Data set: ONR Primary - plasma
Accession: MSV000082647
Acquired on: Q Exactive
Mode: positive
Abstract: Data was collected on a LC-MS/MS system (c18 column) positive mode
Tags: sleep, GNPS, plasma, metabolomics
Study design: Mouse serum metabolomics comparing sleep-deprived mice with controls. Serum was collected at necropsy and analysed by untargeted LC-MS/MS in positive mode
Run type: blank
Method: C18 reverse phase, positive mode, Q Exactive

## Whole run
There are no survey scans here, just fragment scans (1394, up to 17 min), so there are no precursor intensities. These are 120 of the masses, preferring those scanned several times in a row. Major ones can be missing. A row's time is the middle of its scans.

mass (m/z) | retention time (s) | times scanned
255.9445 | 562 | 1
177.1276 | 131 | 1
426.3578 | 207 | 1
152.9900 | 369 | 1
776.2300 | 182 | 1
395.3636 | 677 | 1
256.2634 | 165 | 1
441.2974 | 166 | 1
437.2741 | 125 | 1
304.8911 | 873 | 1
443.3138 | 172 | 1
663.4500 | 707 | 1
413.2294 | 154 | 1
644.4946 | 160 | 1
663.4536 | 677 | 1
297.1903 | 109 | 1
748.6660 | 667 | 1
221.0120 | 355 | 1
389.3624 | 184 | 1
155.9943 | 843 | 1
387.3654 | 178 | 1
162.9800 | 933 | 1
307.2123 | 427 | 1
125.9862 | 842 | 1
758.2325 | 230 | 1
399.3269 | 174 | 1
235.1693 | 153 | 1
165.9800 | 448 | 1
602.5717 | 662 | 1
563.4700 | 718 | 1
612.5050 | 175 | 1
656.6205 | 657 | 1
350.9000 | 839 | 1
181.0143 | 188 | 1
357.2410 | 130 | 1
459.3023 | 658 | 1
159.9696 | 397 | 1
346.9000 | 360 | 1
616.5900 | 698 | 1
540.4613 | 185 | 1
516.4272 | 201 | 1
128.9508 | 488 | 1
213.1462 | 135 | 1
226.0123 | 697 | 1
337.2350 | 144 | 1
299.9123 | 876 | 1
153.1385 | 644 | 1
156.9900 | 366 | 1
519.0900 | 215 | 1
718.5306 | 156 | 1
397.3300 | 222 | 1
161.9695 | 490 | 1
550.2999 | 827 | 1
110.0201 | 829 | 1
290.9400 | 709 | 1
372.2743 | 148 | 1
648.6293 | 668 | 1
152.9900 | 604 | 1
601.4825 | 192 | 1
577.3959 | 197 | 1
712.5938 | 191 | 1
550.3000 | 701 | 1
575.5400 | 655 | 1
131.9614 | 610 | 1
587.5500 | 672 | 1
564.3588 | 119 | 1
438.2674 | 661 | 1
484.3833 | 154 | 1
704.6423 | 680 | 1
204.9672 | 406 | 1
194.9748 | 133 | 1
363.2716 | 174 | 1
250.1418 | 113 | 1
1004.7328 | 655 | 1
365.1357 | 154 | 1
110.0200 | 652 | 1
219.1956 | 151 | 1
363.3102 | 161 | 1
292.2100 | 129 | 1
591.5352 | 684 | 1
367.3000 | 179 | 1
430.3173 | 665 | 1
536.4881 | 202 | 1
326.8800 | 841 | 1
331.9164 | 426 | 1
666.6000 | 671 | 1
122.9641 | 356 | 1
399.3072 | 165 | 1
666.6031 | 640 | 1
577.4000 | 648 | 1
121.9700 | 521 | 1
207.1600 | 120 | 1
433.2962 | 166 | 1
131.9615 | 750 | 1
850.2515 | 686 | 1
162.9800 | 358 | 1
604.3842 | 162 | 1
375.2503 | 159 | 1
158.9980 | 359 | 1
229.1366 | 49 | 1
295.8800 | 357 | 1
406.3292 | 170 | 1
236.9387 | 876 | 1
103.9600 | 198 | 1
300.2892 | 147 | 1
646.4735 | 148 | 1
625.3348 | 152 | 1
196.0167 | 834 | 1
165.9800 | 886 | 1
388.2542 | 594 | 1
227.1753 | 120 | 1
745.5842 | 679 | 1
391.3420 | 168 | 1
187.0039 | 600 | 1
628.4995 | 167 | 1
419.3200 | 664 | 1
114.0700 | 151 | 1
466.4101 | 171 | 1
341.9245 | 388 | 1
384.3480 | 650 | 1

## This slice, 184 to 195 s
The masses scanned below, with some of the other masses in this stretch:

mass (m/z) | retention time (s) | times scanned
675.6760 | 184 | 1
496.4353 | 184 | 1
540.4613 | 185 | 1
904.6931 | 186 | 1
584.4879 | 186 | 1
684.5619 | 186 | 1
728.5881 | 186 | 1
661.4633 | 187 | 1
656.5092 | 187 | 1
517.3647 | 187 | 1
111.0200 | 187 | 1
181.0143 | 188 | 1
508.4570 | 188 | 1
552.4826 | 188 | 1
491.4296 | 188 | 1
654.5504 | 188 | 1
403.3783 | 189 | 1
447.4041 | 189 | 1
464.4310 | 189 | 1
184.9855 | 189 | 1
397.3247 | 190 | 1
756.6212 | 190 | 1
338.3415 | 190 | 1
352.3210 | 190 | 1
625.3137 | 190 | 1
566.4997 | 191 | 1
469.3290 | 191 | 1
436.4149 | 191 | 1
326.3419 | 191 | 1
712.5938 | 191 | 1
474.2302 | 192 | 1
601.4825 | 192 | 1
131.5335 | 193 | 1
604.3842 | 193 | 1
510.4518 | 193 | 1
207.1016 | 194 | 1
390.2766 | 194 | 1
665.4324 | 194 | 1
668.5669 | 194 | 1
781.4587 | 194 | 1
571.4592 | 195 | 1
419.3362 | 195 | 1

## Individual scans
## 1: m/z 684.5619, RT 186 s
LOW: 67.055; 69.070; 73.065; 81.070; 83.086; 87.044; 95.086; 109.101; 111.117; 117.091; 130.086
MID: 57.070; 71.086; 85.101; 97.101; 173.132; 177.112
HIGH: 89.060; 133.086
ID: Tentatively CCCCCCCCCCCCCCCCCCOCCOCCOCCOCCOCCOCCOCCOCCOCCO or a related isomer (C36H74O10, [M+NH4]+). Class: Organooxygen compounds.
Annotated peaks: 57.070: C4H9+; 69.070: C5H9+; 71.086: C5H11+; 73.065: C4H9O+; 83.086: C6H11+; 85.101: C6H13+; 87.044: C4H7O2+; 97.101: C7H13+; 109.101: C8H13+; 111.117: C8H15+; 117.091: C6H13O2+; 173.132: C13H17+

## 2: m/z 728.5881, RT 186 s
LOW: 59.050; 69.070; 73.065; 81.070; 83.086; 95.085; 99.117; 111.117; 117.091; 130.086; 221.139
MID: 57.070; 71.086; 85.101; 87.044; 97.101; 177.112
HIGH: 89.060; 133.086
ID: Tentatively CCCCCCCCCCCCCCCCCCOCCOCCOCCOCCOCCOCCOCCOCCOCCOCCO or a related isomer (C38H78O11, [M+NH4]+). Class: Organooxygen compounds.
Annotated peaks: 57.070: C4H9+; 69.070: C5H9+; 71.086: C5H11+; 73.065: C4H9O+; 83.086: C6H11+; 85.101: C6H13+; 87.044: C4H7O2+; 95.085: C7H11+; 97.101: C7H13+; 111.117: C8H15+; 117.091: C6H13O2+

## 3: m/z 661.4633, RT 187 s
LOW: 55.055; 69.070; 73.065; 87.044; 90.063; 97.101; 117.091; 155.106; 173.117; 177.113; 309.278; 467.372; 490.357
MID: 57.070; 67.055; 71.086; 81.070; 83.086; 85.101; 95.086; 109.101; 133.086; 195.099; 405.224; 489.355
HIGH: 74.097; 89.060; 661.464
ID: Ion formula probably C37H66NaO8+.
Annotated peaks: 55.055: C4H7+; 57.070: C4H9+; 67.055: C5H7+; 69.070: C5H9+; 71.086: C5H11+; 73.065: C4H9O+; 81.070: C6H9+; 83.086: C6H11+; 85.101: C6H13+; 87.044: C4H7O2+; 95.086: C7H11+; 97.101: C7H13+; 109.101: C8H13+; 117.091: C6H13O2+; 155.106: C9H15O2+; 173.117: C9H17O3+; 195.099: C9H16NaO3+; 309.278: C20H37O2+; 405.224: C21H34NaO6+; 489.355: C28H50NaO5+; 661.464: precursor

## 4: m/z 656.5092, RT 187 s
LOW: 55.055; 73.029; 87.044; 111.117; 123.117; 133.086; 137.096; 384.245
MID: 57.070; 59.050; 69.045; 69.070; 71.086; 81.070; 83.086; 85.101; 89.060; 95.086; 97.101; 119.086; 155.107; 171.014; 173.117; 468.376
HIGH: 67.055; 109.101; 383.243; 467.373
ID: C37H70NO8+; most likely C37H66O8 as [M+NH4]+. No structure assigned. Class: Glycerolipids.
Annotated peaks: 55.055: C4H7+; 57.070: C4H9+; 59.050: C3H7O+; 67.055: C5H7+; 69.070: C5H9+; 71.086: C5H11+; 73.029: C3H5O2+; 81.070: C6H9+; 83.086: C6H11+; 85.101: C6H13+; 87.044: C4H7O2+; 95.086: C7H11+; 97.101: C7H13+; 109.101: C8H13+; 111.117: C8H15+; 119.086: C9H11+; 123.117: C9H15+; 137.096: C9H13O+; 155.107: C9H15O2+; 173.117: C9H17O3+; 383.243: C21H35O6+; 467.373: C28H51O5+

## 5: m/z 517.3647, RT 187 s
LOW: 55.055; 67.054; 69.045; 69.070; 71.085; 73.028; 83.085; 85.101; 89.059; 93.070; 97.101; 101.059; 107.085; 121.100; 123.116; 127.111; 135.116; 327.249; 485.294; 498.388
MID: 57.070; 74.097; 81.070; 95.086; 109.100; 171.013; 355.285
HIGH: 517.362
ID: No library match. Tentative formulas, best first: C30H49N2O5+ 0.11. Fragments with one fitting formula: 123.116 C9H15+, 107.085 C8H11+, 101.059 C5H9O2+, 97.101 C7H13+, 95.086 C7H11+, 93.070 C7H9+, 89.059 C4H9O2+, 85.101 C6H13+, 83.085 C6H11+, 81.070 C6H9+, 74.097 C4H12N+, 73.028 C3H5O2+, 71.085 C5H11+, 69.070 C5H9+, 69.045 C3H5N2+, 67.054 C5H7+, 57.070 C4H9+, 55.055 C4H7+.

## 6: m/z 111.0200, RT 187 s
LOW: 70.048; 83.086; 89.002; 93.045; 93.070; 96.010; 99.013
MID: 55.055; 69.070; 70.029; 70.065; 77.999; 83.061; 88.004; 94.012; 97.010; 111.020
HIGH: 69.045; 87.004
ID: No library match. No formula scored well.

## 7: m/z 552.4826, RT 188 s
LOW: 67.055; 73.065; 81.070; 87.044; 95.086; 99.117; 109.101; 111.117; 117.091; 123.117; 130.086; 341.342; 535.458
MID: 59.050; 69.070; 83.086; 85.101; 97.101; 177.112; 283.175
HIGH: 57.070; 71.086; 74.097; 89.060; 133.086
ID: Composition C30H66NO7+; not identified further. Class: Organooxygen compounds.
Annotated peaks: 57.070: C4H9+; 59.050: C3H7O+; 69.070: C5H9+; 71.086: C5H11+; 73.065: C4H9O+; 81.070: C6H9+; 83.086: C6H11+; 85.101: C6H13+; 87.044: C4H7O2+; 95.086: C7H11+; 97.101: C7H13+; 109.101: C8H13+; 111.117: C8H15+; 117.091: C6H13O2+; 123.117: C9H15+; 283.175: C12H27O7+; 535.458: C30H63O7+ (NH3 lost)

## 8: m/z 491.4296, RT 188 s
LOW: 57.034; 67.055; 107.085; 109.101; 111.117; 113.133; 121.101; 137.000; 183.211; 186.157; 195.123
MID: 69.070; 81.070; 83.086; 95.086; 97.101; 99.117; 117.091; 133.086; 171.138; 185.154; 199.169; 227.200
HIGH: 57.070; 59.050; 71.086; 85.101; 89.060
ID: Ion formula probably C28H59O6+. This ion alone may not settle the call.
Annotated peaks: 57.034: C3H5O+; 57.070: C4H9+; 59.050: C3H7O+; 67.055: C5H7+; 69.070: C5H9+; 71.086: C5H11+; 81.070: C6H9+; 83.086: C6H11+; 85.101: C6H13+; 95.086: C7H11+; 97.101: C7H13+; 99.117: C7H15+; 107.085: C8H11+; 109.101: C8H13+; 111.117: C8H15+; 113.133: C8H17+; 117.091: C6H13O2+; 121.101: C9H13+; 171.138: C10H19O2+; 183.211: C13H27+; 185.154: C11H21O2+; 195.123: C8H19O5+; 199.169: C12H23O2+; 227.200: C14H27O2+

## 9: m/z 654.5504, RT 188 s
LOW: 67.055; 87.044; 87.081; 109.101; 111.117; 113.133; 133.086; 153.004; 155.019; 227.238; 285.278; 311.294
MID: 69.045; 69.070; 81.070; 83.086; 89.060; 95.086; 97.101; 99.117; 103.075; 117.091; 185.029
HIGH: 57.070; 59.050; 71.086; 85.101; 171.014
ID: Tentatively CCCCCCCCCCCCCCOCC(C)OCC(C)OCC(C)OCC(C)OCC(C)OCCOCCOCCO or a related isomer (C35H72O9, [M+NH4]+).
Candidates for C35H72O9 [M+NH4]+, with the chance of each: CCCCCCCCCCCCCCOCC(C)OCC(C)OCC(C)OCC(C)OCC(C)OCCOCCOCCO: 0.33; CCCCCCCCCCCCCCCOCC(C)OCC(C)OCC(C)OCC(C)OCCOCCOCCOCCO: 0.10; CCCCCCCCCCCCCOCC(C)OCC(C)OCC(C)OCC(C)OCC(C)OCC(C)OCCOCCO: 0.07; none of these: 0.50
Annotated peaks: 57.070: C4H9+; 59.050: C3H7O+; 67.055: C5H7+; 69.070: C5H9+; 71.086: C5H11+; 81.070: C6H9+; 83.086: C6H11+; 85.101: C6H13+; 87.044: C4H7O2+; 87.081: C5H11O+; 95.086: C7H11+; 97.101: C7H13+; 99.117: C7H15+; 103.075: C5H11O2+; 109.101: C8H13+; 111.117: C8H15+; 113.133: C8H17+; 117.091: C6H13O2+; 185.029: C4H9O8+; 227.238: C15H31O+; 285.278: C18H37O2+; 311.294: C20H39O2+

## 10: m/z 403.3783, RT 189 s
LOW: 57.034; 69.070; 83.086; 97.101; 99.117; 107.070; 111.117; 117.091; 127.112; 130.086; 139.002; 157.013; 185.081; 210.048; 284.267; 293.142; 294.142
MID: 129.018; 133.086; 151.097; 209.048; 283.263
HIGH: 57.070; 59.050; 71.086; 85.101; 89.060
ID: Tentatively 2-[2-(2-octadecoxyethoxy)ethoxy]ethanol, CCCCCCCCCCCCCCCCCCOCCOCCOCCO or a related isomer (C24H50O4, [M+H]+). Class: Organooxygen compounds.
Annotated peaks: 57.070: C4H9+; 59.050: C3H7O+; 69.070: C5H9+; 71.086: C5H11+; 83.086: C6H11+; 85.101: C6H13+; 97.101: C7H13+; 99.117: C7H15+; 107.070: C4H11O3+; 117.091: C6H13O2+; 127.112: C8H15O+; 151.097: C6H15O4+

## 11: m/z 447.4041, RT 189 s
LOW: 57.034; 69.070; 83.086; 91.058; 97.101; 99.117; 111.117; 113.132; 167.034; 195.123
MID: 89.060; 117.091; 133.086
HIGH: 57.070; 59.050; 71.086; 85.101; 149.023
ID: C26H55O5+; most likely C26H54O5 as [M+H]+. No structure assigned. Class: Organooxygen compounds.
Candidates for C26H54O5 [M+H]+, with the chance of each: CCCCCCCCCCCCCCOCC(C)OCC(C)OCC(C)OCC(C)O (in silico): 0.16; 2-[2-[2-(2-octadecoxyethoxy)ethoxy]ethoxy]ethanol, CCCCCCCCCCCCCCCCCCOCCOCCOCCOCCO: 0.05; none of these: 0.79
Annotated peaks: 57.070: C4H9+; 59.050: C3H7O+; 69.070: C5H9+; 71.086: C5H11+; 83.086: C6H11+; 85.101: C6H13+; 97.101: C7H13+; 99.117: C7H15+; 117.091: C6H13O2+

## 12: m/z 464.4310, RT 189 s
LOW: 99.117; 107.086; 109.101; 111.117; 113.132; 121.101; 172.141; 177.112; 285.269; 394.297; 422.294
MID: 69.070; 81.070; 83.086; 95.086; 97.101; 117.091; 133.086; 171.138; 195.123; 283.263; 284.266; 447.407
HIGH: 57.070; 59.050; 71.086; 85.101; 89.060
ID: Comes out with scan 11, and the two masses fit one molecule, C26H54O5, as [M+H]+ there and [M+NH4]+ here. Tentatively 2-[2-[2-(2-octadecoxyethoxy)ethoxy]ethoxy]ethanol, CCCCCCCCCCCCCCCCCCOCCOCCOCCOCCO or a related isomer (C26H54O5, [M+NH4]+). Class: Organooxygen compounds.
Candidates for C26H54O5 [M+NH4]+, with the chance of each: 2-[2-[2-(2-octadecoxyethoxy)ethoxy]ethoxy]ethanol, CCCCCCCCCCCCCCCCCCOCCOCCOCCOCCO: 0.42; none of these: 0.58
Annotated peaks: 57.070: C4H9+; 59.050: C3H7O+; 69.070: C5H9+; 71.086: C5H11+; 81.070: C6H9+; 83.086: C6H11+; 85.101: C6H13+; 95.086: C7H11+; 97.101: C7H13+; 99.117: C7H15+; 107.086: C8H11+; 109.101: C8H13+; 111.117: C8H15+; 113.132: C8H17+; 117.091: C6H13O2+; 121.101: C9H13+; 171.138: C10H19O2+; 195.123: C8H19O5+

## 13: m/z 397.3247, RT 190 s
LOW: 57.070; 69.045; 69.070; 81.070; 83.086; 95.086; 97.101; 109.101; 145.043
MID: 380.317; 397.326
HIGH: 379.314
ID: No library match. Tentative formulas, best first: C23H45N2OS+ 0.36. Neutral losses: H2O to 379.314. Fragments with one fitting formula: 95.086 C7H11+, 69.070 C5H9+, 69.045 C3H5N2+.

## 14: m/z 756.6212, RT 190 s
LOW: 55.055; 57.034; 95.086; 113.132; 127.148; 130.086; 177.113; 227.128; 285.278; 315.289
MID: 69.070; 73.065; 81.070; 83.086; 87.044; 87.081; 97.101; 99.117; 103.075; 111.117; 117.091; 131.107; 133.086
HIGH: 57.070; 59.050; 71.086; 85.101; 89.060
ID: Tentatively CCCCCCCCCCCCCCCOCC(C)OCC(C)OCC(C)OCC(C)OCC(C)OCCOCCOCCOCCOCCO or a related isomer (C40H82O11, [M+NH4]+). Class: Organooxygen compounds.
Annotated peaks: 55.055: C4H7+; 57.034: C3H5O+; 57.070: C4H9+; 59.050: C3H7O+; 69.070: C5H9+; 71.086: C5H11+; 73.065: C4H9O+; 81.070: C6H9+; 83.086: C6H11+; 85.101: C6H13+; 87.044: C4H7O2+; 87.081: C5H11O+; 95.086: C7H11+; 97.101: C7H13+; 99.117: C7H15+; 103.075: C5H11O2+; 111.117: C8H15+; 113.132: C8H17+; 117.091: C6H13O2+; 127.148: C9H19+; 131.107: C7H15O2+; 227.128: C12H19O4+; 285.278: C18H37O2+; 315.289: C19H39O3+

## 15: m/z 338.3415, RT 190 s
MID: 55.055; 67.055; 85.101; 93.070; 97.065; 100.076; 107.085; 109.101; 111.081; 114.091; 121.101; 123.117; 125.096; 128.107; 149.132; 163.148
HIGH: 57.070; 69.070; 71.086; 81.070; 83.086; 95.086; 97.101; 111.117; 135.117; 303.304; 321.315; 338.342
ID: C22H44NO+; most likely C22H43NO as [M+H]+. No structure assigned.
Annotated peaks: 55.055: C4H7+; 57.070: C4H9+; 67.055: C5H7+; 69.070: C5H9+; 71.086: C5H11+; 81.070: C6H9+; 83.086: C6H11+; 85.101: C6H13+; 93.070: C7H9+; 95.086: C7H11+; 97.065: C6H9O+; 97.101: C7H13+; 100.076: C5H10NO+; 107.085: C8H11+; 109.101: C8H13+; 111.081: C7H11O+; 111.117: C8H15+; 114.091: C6H12NO+; 121.101: C9H13+; 123.117: C9H15+; 125.096: C8H13O+; 128.107: C7H14NO+; 135.117: C10H15+; 149.132: C11H17+; 163.148: C12H19+; 303.304: C22H39+ (H2O + NH3 lost); 321.315: C22H41O+ (NH3 lost); 338.342: precursor

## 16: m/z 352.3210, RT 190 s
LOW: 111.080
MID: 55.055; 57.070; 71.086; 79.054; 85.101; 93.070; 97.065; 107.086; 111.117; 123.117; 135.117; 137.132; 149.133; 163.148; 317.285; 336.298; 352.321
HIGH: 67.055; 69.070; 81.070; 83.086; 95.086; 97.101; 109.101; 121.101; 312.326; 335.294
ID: Composition C22H42NO2+; not identified further. Class: Fatty Acyls.
Annotated peaks: 55.055: C4H7+; 57.070: C4H9+; 67.055: C5H7+; 69.070: C5H9+; 71.086: C5H11+; 79.054: C6H7+; 81.070: C6H9+; 83.086: C6H11+; 85.101: C6H13+; 93.070: C7H9+; 95.086: C7H11+; 97.065: C6H9O+; 97.101: C7H13+; 107.086: C8H11+; 109.101: C8H13+; 111.080: C7H11O+; 111.117: C8H15+; 121.101: C9H13+; 123.117: C9H15+; 135.117: C10H15+; 137.132: C10H17+; 149.133: C11H17+; 163.148: C12H19+; 317.285: C22H37O+ (H2O + NH3 lost); 335.294: C22H39O2+ (NH3 lost); 352.321: precursor

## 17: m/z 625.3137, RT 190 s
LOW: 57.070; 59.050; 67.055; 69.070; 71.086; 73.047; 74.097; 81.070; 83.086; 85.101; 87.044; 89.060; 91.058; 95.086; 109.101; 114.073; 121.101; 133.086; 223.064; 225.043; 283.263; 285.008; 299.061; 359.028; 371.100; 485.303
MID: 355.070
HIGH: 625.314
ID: Composition C34H50KO8+; not identified further. This ion alone may not settle the call.

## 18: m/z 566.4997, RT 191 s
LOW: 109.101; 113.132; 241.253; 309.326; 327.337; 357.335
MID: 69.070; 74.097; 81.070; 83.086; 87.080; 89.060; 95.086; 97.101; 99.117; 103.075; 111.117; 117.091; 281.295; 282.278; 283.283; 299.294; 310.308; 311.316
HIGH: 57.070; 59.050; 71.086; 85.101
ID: C31H68NO7+; most likely C31H64O7 as [M+NH4]+. No structure assigned.
Candidates for C31H64O7 [M+NH4]+, with the chance of each: CCCCCCCCCCCCCCCOCC(C)OCC(C)OCC(C)OCC(C)OCCOCCO: 0.11; CCCCCCCCCCCCCCCCOCC(C)OCC(C)OCC(C)OCCOCCOCCO (in silico): 0.07; CCCCCCCCCCCCCOCC(C)OCC(C)OCC(C)OCC(C)OCC(C)OCC(C)O (in silico): 0.05; none of these: 0.77
Annotated peaks: 57.070: C4H9+; 59.050: C3H7O+; 69.070: C5H9+; 71.086: C5H11+; 81.070: C6H9+; 83.086: C6H11+; 85.101: C6H13+; 87.080: C5H11O+; 95.086: C7H11+; 97.101: C7H13+; 99.117: C7H15+; 103.075: C5H11O2+; 109.101: C8H13+; 111.117: C8H15+; 113.132: C8H17+; 117.091: C6H13O2+; 241.253: C16H33O+; 299.294: C19H39O2+

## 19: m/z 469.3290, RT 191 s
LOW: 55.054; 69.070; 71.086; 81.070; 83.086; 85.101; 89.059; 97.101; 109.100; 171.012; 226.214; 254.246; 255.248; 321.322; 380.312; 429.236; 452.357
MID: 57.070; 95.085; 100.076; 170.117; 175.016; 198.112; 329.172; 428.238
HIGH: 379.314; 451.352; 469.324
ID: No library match. No formula scored well. Fragments with one fitting formula: 170.117 C9H16NO2+, 100.076 C5H10NO+, 95.085 C7H11+, 89.059 C4H9O2+, 85.101 C6H13+, 83.086 C6H11+, 81.070 C6H9+, 71.086 C5H11+, 69.070 C5H9+, 57.070 C4H9+, 55.054 C4H7+.

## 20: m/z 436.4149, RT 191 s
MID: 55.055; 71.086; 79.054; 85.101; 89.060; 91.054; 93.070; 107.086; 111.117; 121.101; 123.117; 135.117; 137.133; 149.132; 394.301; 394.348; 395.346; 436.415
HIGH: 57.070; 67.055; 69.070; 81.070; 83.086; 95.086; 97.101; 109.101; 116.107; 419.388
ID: Composition C28H54NO2+; not identified further.
Annotated peaks: 55.055: C4H7+; 57.070: C4H9+; 67.055: C5H7+; 69.070: C5H9+; 71.086: C5H11+; 79.054: C6H7+; 81.070: C6H9+; 83.086: C6H11+; 85.101: C6H13+; 91.054: C7H7+; 93.070: C7H9+; 95.086: C7H11+; 97.101: C7H13+; 107.086: C8H11+; 109.101: C8H13+; 111.117: C8H15+; 116.107: C6H14NO+; 121.101: C9H13+; 123.117: C9H15+; 135.117: C10H15+; 137.133: C10H17+; 149.132: C11H17+; 419.388: C28H51O2+ (NH3 lost); 436.415: precursor

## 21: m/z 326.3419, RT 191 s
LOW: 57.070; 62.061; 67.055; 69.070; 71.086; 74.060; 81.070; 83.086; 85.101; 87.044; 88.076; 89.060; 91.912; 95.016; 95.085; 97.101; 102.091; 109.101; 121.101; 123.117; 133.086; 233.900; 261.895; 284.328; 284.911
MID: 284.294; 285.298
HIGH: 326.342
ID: C21H44NO+; most likely C21H43NO as [M+H]+. No structure assigned.
Annotated peaks: 57.070: C4H9+; 67.055: C5H7+; 69.070: C5H9+; 71.086: C5H11+; 74.060: C3H8NO+; 81.070: C6H9+; 83.086: C6H11+; 85.101: C6H13+; 88.076: C4H10NO+; 95.085: C7H11+; 97.101: C7H13+; 102.091: C5H12NO+; 109.101: C8H13+; 121.101: C9H13+; 123.117: C9H15+; 284.294: C18H38NO+ (C3H6 lost); 326.342: precursor

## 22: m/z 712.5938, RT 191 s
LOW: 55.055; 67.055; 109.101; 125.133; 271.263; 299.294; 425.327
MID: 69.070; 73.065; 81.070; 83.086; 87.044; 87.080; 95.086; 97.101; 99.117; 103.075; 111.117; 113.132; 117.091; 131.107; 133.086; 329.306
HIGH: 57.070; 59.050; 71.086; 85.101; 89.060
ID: C38H82NO10+; most likely C38H78O10 as [M+NH4]+. No structure assigned. Class: Organooxygen compounds.
Candidates for C38H78O10 [M+NH4]+, with the chance of each: CCCCCCCCCCCCCCOCC(C)OCC(C)OCC(C)OCC(C)OCC(C)OCC(C)OCCOCCOCCO: 0.16; none of these: 0.84
Annotated peaks: 55.055: C4H7+; 57.070: C4H9+; 59.050: C3H7O+; 67.055: C5H7+; 69.070: C5H9+; 71.086: C5H11+; 73.065: C4H9O+; 81.070: C6H9+; 83.086: C6H11+; 85.101: C6H13+; 87.044: C4H7O2+; 87.080: C5H11O+; 95.086: C7H11+; 97.101: C7H13+; 99.117: C7H15+; 103.075: C5H11O2+; 109.101: C8H13+; 111.117: C8H15+; 113.132: C8H17+; 117.091: C6H13O2+; 125.133: C9H17+; 131.107: C7H15O2+; 271.263: C17H35O2+; 299.294: C19H39O2+; 329.306: C20H41O3+

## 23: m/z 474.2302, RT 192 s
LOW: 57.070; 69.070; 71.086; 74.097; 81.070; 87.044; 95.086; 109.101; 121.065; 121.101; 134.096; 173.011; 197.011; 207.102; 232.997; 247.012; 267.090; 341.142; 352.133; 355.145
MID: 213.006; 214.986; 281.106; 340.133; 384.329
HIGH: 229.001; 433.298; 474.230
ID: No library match. No formula scored well. Fragments with one fitting formula: 134.096 C9H12N+, 121.101 C9H13+, 121.065 C8H9O+, 109.101 C8H13+, 95.086 C7H11+, 87.044 C4H7O2+, 81.070 C6H9+, 74.097 C4H12N+, 71.086 C5H11+, 69.070 C5H9+, 57.070 C4H9+.

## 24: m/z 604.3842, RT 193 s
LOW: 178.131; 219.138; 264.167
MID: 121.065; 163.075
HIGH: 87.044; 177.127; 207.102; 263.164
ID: Likely Cc1cc(CCC(=O)OCCOCCOCCOC(=O)CCc2cc(C)c(O)c(C(C)(C)C)c2)cc(C(C)(C)C)c1O (C34H50O8, [M+NH4]+). Class: Benzene and substituted derivatives.
Candidates for C34H50O8 [M+NH4]+, with the chance of each: Cc1cc(CCC(=O)OCCOCCOCCOC(=O)CCc2cc(C)c(O)c(C(C)(C)C)c2)cc(C(C)(C)C)c1O: 0.85; none of these: 0.15
Annotated peaks: 87.044: C4H7O2+; 121.065: C8H9O+; 163.075: C10H11O2+; 177.127: C12H17O+ (*Cc1cc(C)c(O)c(C(C)(C)C)c1); 207.102: C12H15O3+; 219.138: C14H19O2+ (*C(=O)CCc1cc(C)c(O)c(C(C)(C)C)c1); 263.164: C16H23O3+ (*CCOC(=O)CCc1cc(C)c(O)c(C(C)(C)C)c1)

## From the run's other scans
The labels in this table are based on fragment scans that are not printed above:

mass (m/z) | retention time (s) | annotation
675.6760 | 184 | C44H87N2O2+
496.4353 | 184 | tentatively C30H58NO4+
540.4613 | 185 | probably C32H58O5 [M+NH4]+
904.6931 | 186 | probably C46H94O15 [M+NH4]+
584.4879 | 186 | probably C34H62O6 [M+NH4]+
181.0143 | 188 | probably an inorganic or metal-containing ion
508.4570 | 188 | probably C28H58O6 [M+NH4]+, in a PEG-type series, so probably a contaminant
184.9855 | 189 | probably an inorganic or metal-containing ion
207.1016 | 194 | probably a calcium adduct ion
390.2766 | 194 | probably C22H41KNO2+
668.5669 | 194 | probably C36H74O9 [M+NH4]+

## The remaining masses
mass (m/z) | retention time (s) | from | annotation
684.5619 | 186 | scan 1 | tentatively CCCCCCCCCCCCCCCCCCOCCOCCOCCOCCOCCOCCOCCOCCOCCO or an isomer, C36H74O10 [M+NH4]+, usually a lab contaminant
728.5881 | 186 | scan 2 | tentatively CCCCCCCCCCCCCCCCCCOCCOCCOCCOCCOCCOCCOCCOCCOCCOCCO or an isomer, C38H78O11 [M+NH4]+, usually a lab contaminant
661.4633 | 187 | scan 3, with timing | probably [M+Na]+ of the molecule that gives 656.5092 (C37H66O8)
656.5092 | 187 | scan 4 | probably C37H66O8 [M+NH4]+
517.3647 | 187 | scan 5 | unassigned
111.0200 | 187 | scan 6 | unassigned
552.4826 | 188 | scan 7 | C30H66NO7+, in a PEG-type series, so probably a contaminant
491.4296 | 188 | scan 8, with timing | probably [M+H]+ of the molecule that gives 508.4570 (C28H58O6), in a PEG-type series, so probably a contaminant
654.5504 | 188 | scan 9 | tentatively CCCCCCCCCCCCCCOCC(C)OCC(C)OCC(C)OCC(C)OCC(C)OCCOCCOCCO or an isomer, C35H72O9 [M+NH4]+, usually a lab contaminant
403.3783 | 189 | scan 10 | tentatively 2-[2-(2-octadecoxyethoxy)ethoxy]ethanol or an isomer, C24H50O4 [M+H]+, usually a lab contaminant
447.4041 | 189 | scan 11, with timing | probably [M+H]+ of the molecule that gives 464.4310 (C26H54O5), usually a lab contaminant
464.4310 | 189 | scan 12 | tentatively 2-[2-[2-(2-octadecoxyethoxy)ethoxy]ethoxy]ethanol or an isomer, C26H54O5 [M+NH4]+, usually a lab contaminant
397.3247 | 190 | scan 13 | unassigned
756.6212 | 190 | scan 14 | tentatively CCCCCCCCCCCCCCCOCC(C)OCC(C)OCC(C)OCC(C)OCC(C)OCCOCCOCCOCCOCCO or an isomer, C40H82O11 [M+NH4]+, usually a lab contaminant
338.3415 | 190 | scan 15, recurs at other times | probably C22H43NO [M+H]+ (perhaps background, or a peak's tail)
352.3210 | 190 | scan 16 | C22H42NO2+
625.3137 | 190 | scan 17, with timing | probably [M+K]+ of the molecule that gives 604.3842 (C34H50O8), usually a lab contaminant
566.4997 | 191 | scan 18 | probably C31H64O7 [M+NH4]+
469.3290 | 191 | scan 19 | unassigned
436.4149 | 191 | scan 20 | C28H54NO2+
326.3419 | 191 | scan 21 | probably C21H43NO [M+H]+
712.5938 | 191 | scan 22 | probably C38H78O10 [M+NH4]+
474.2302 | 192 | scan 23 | unassigned
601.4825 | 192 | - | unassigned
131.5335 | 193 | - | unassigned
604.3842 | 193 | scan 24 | likely Cc1cc(CCC(=O)OCCOCCOCCOC(=O)CCc2cc(C)c(O)c(C(C)(C)C)c2)cc(C(C)(C)C)c1O, C34H50O8 [M+NH4]+, usually a lab contaminant
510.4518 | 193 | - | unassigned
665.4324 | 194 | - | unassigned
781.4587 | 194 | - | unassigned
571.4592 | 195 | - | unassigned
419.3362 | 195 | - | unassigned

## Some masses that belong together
- At 187 s, 2 masses probably come from one molecule, C37H66O8: 656.5092 [M+NH4]+ and 661.4633 [M+Na]+.
- At 188 s, 2 masses probably come from one molecule, C28H58O6, in a PEG-type series, so probably a contaminant: 508.4570 [M+NH4]+ and 491.4296 [M+H]+.
- At 189 s, 2 masses probably come from one molecule, tentatively 2-[2-[2-(2-octadecoxyethoxy)ethoxy]ethoxy]ethanol or an isomer (C26H54O5), usually a lab contaminant: 464.4310 [M+NH4]+ and 447.4041 [M+H]+.
- At 193 s, 2 masses probably come from one molecule, likely Cc1cc(CCC(=O)OCCOCCOCCOC(=O)CCc2cc(C)c(O)c(C(C)(C)C)c2)cc(C(C)(C)C)c1O (C34H50O8), usually a lab contaminant: 604.3842 [M+NH4]+ and 625.3137 [M+K]+.